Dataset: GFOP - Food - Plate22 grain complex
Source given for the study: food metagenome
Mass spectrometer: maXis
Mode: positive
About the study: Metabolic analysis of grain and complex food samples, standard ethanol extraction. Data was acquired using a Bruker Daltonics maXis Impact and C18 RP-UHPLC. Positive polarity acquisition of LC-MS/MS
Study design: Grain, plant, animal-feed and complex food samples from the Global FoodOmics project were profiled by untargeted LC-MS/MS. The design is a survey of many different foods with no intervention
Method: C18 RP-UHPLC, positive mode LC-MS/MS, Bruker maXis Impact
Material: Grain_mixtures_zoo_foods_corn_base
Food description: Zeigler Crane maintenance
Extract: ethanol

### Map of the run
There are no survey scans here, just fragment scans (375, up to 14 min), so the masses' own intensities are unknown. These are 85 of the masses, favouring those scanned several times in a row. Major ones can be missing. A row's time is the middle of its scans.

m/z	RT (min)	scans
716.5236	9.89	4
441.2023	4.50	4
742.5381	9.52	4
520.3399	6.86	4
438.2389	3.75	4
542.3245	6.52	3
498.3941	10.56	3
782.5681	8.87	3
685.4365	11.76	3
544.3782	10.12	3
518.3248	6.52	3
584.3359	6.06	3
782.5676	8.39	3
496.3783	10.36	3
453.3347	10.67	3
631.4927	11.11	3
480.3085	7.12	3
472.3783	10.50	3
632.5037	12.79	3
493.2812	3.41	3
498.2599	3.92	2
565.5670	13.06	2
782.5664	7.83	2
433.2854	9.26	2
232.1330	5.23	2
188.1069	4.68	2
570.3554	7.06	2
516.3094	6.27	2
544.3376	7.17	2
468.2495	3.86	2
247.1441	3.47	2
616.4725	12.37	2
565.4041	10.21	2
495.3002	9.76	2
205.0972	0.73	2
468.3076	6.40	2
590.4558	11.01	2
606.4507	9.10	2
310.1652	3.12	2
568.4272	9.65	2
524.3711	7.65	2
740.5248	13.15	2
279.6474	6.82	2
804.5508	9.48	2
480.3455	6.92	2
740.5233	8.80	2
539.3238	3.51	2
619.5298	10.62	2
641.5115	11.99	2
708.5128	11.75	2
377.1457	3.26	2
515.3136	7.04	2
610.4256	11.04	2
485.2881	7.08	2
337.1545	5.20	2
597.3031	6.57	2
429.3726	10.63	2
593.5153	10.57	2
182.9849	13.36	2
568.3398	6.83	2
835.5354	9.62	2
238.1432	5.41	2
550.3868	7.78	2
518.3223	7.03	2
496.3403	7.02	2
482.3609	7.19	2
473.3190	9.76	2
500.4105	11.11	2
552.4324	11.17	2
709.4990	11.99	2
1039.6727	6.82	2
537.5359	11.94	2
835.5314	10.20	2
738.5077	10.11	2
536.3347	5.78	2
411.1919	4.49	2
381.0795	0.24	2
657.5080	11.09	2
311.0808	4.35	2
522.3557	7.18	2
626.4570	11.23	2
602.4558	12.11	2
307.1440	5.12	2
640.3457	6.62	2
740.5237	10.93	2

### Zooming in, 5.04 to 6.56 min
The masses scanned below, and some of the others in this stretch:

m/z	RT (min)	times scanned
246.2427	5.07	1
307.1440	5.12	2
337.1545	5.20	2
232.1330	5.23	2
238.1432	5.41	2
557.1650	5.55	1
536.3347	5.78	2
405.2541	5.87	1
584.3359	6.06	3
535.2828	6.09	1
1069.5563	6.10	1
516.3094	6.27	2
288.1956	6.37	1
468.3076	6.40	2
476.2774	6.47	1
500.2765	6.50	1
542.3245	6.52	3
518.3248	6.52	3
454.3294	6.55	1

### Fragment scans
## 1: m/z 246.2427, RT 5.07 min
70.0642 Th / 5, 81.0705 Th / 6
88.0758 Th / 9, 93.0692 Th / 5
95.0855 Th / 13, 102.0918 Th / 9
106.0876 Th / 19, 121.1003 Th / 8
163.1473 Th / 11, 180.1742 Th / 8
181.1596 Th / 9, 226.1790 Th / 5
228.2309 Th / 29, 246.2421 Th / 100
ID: Best ion formula, uncertain: C14H32NO2+.

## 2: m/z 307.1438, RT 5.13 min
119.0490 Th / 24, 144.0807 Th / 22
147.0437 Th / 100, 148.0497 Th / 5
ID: [M+H]+ of C19H18N2O2; best candidate, uncertain: O=C(C=Cc1ccc(O)cc1)NCCc1c[nH]c2ccccc12. Likely class: Indoles and derivatives.
Peak assignments: 119.0490: C8H7O+ | 144.0807: C10H10N+ | 147.0437: C9H7O2+
Candidates for C19H18N2O2 [M+H]+, with the chance of each: O=C(C=Cc1ccc(O)cc1)NCCc1c[nH]c2ccccc12: 57% | O=C(C=Cc1ccc(O)cc1)NCCc1cc2ccccc2[nH]1: 3% | not listed: 40%

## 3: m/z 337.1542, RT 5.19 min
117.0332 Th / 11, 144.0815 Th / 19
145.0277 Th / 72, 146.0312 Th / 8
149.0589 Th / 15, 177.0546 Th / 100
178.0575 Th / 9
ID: [M+H]+ of C20H20N2O3, probably COc1cc(C=CC(=O)NCCc2c[nH]c3ccccc23)ccc1O.
Peak assignments: 117.0332: C8H5O+ | 144.0815: C10H10N+ (piece *CCc1c[nH]c2ccccc12) | 145.0277: C9H5O2+ | 149.0589: C9H9O2+ (piece *C=Cc1ccc(O)c(OC)c1) | 177.0546: C10H9O3+ feruloyl acylium
Candidates for C20H20N2O3 [M+H]+, with the chance of each: COc1cc(C=CC(=O)NCCc2c[nH]c3ccccc23)ccc1O: 75% | not listed: 25%

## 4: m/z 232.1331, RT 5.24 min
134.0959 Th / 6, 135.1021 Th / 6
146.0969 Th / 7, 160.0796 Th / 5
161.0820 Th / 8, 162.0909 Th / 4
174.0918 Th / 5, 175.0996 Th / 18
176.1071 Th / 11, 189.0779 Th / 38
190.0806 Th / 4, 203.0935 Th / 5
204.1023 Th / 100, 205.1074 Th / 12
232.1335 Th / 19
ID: C14H18NO2+; most likely C14H17NO2 as [M+H]+. No structure assigned.
Peak assignments: 134.0959: C9H12N+ (loss of C5H6O2) | 146.0969: C10H12N+ (loss of C4H6O2) | 162.0909: C10H12NO+ (loss of C4H6O) | 174.0918: C11H12NO+ (loss of C3H6O) | 175.0996: C11H13NO+• | 176.1071: C11H14NO+ (loss of C3H4O) | 189.0779: C11H11NO2+• | 204.1023: C12H14NO2+ (loss of C2H4) | 232.1335: C14H18NO2+ precursor
Candidates for C14H17NO2 [M+H]+, with the chance of each: 6-ethoxy-2,2,4-trimethylquinolin-8-one, CCOC1=CC(=O)C2=NC(C)(C)C=C(C)C2=C1: 17% | not listed: 83%

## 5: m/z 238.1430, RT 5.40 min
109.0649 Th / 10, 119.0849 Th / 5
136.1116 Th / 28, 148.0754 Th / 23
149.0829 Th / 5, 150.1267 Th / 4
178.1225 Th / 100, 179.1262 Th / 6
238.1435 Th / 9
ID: C13H20NO3+; most likely C13H19NO3 as [M+H]+. No structure assigned.
Peak assignments: 109.0649: C7H9O+ | 119.0849: C9H11+ | 136.1116: C9H14N+ | 148.0754: C9H10NO+ (loss of C4H10O2) | 150.1267: C10H16N+ (loss of C3H4O3) | 178.1225: C11H16NO+ (loss of C2H4O2) | 238.1435: C13H20NO3+ precursor

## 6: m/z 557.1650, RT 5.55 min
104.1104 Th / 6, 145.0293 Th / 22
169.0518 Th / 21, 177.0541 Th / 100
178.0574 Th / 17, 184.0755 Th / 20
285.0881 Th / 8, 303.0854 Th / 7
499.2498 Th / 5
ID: C28H29O12+; most likely C28H30O13 as [M+H-H2O]+. No structure assigned. A better scan would help confirm this.
Peak assignments: 145.0293: C9H5O2+ | 177.0541: C10H9O3+ | 303.0854: C16H15O6+

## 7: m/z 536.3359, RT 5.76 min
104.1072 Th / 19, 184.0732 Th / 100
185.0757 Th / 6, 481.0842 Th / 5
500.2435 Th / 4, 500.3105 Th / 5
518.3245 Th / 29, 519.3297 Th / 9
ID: C26H51NO8P+; most likely C26H50NO8P as [M+H]+. No structure assigned. Likely class: Glycerophospholipids.
Peak assignments: 104.1072: C5H14NO+ | 184.0732: C5H15NO4P+ | 518.3245: C26H49NO7P+ (loss of H2O)

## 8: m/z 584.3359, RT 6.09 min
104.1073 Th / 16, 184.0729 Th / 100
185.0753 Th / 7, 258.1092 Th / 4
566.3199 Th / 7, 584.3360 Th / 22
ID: A weak lead: LPC 22:6;O, C30H50NO8P, [M+H]+.
Peak assignments: 104.1073: C5H14NO+ | 184.0729: C5H15NO4P+ | 258.1092: C8H21NO6P+ | 584.3360: C30H51NO8P+ precursor

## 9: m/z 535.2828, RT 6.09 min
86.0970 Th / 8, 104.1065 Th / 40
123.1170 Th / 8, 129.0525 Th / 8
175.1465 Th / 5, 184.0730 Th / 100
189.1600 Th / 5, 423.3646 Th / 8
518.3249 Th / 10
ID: By mass alone: 123.1170 C9H15+, 104.1065 C5H14NO+, 86.0970 C5H12N+. Commonly read as 104.1065 (choline), though other structures fit. No confident formula. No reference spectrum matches.

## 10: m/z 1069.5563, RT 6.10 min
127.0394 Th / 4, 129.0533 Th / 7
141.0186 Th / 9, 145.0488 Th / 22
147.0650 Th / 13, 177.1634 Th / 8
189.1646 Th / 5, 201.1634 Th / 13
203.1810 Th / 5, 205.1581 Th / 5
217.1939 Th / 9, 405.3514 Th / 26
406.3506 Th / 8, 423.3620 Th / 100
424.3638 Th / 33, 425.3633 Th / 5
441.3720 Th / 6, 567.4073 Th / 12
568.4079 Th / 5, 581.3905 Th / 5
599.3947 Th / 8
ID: Likely Soyasaponin bg, CC1=C(O)C(=O)CC(OC2CC(C)(C)CC3C4=CCC5C6(C)CCC(OC7OC(C(=O)O)C(O)C(O)C7OC7OC(CO)C(O)C(O)C7OC7OC(C)C(O)C(O)C7O)C(C)(CO)C6CCC5(C)C4(C)CCC23C)O1 or a close isomer (C54H84O21, [M+H]+).
Peak assignments: 127.0394: C6H7O3+ | 141.0186: C6H5O4+ | 145.0488: C6H9O4+ | 147.0650: C6H11O4+ | 177.1634: C13H21+ | 189.1646: C14H21+ | 201.1634: C15H21+ | 205.1581: C14H21O+ | 405.3514: C30H45+ | 423.3620: C30H47O+ | 425.3633: C26H49O4+ | 441.3720: C30H49O2+ | 599.3947: C36H55O7+

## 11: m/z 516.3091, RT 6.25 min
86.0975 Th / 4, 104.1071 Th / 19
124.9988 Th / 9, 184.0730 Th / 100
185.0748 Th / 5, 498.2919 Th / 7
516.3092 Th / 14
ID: Lipid: LPC 18:4 (C26H46NO7P, [M+H]+). Double-bond position and branching are not determined.
Peak assignments: 104.1071: C5H14NO+ | 184.0730: C5H15NO4P+ | 516.3092: C26H47NO7P+ precursor

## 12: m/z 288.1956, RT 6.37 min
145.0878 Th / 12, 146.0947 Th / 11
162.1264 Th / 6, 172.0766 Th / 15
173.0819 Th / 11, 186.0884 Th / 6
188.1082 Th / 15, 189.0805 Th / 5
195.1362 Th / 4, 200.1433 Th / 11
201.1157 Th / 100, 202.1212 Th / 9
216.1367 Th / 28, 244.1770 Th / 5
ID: Best ion formula, uncertain: C18H26NO2+.
Peak assignments: 145.0878: C10H11N+• | 172.0766: C11H10NO+ | 200.1433: C14H18N+ (loss of C4H8O2) | 201.1157: C13H15NO+•

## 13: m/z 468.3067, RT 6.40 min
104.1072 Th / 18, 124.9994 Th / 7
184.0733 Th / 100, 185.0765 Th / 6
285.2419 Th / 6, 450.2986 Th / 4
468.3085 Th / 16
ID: Level 3: LPC 14:0 | C22H46NO7P | [M+H]+.
Peak assignments: 104.1072: C5H14NO+ | 124.9994: C2H6O4P+ | 184.0733: C5H15NO4P+ | 285.2419: C17H33O3+ | 450.2986: C22H45NO6P+ (loss of H2O) | 468.3085: C22H47NO7P+ precursor

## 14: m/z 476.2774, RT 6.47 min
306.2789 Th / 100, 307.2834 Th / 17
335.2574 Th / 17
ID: Likely the lipid LPE 18:3 (C23H42NO7P, [M+H]+).
Peak assignments: 306.2789: C20H36NO+ | 335.2574: C21H35O3+

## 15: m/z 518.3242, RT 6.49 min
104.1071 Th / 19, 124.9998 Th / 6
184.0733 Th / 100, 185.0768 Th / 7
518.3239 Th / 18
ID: lysophosphatidylcholine; LPC 18:3; C26H48NO7P; [M+H]+.
Peak assignments: 104.1071: C5H14NO+ | 124.9998: C2H6O4P+ | 184.0733: C5H15NO4P+ | 518.3239: C26H49NO7P+ precursor

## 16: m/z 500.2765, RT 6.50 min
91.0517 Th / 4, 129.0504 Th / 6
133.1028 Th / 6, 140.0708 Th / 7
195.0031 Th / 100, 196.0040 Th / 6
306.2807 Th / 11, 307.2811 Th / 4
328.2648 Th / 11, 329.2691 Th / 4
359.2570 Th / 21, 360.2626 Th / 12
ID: A weak lead: LPE 18:2, C23H44NO7P, [M+Na]+. A better scan would help confirm this.
Peak assignments: 140.0708: C7H10NO2+ | 195.0031: C3H9NaO6P+ | 328.2648: C22H34NO+ | 359.2570: C21H36NaO3+ | 360.2626: C17H40NNaO3P+

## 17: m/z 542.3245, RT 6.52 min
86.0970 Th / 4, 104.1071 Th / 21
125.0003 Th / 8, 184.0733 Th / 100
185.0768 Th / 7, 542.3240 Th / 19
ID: Fragments are those of a lysophosphatidylcholine. Mass fits LPC 20:5, C28H48NO7P, as [M+H]+. The chain is known only by its carbons and double bonds.
Peak assignments: 86.0970: C5H12N+ | 104.1071: C5H14NO+ | 125.0003: C2H6O4P+ | 184.0733: C5H15NO4P+ | 542.3240: C28H49NO7P+ precursor

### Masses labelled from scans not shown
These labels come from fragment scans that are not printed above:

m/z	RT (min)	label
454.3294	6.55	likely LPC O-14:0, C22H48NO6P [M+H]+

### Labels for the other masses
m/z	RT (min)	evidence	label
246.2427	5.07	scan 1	tentatively C14H32NO2+
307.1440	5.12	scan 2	tentatively O=C(C=Cc1ccc(O)cc1)NCCc1c[nH]c2ccccc12, C19H18N2O2 [M+H]+
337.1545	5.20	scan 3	likely COc1cc(C=CC(=O)NCCc2c[nH]c3ccccc23)ccc1O, C20H20N2O3 [M+H]+
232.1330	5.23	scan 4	probably C14H17NO2 [M+H]+
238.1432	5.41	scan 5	probably C13H19NO3 [M+H]+
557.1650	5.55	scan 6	probably C28H30O13 [M+H-H2O]+
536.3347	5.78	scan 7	probably C26H50NO8P [M+H]+
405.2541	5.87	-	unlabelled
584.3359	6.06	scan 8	tentatively LPC 22:6;O, C30H50NO8P [M+H]+
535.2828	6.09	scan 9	unlabelled
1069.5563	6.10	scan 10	likely Soyasaponin bg or an isomer, C54H84O21 [M+H]+
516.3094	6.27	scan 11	LPC 18:4, C26H46NO7P [M+H]+
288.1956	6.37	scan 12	tentatively C18H26NO2+
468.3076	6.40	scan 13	LPC 14:0, C22H46NO7P [M+H]+
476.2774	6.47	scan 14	likely LPE 18:3, C23H42NO7P [M+H]+
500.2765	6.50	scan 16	tentatively LPE 18:2, C23H44NO7P [M+Na]+
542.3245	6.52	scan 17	LPC 20:5, C28H48NO7P [M+H]+
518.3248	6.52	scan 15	LPC 18:3, C26H48NO7P [M+H]+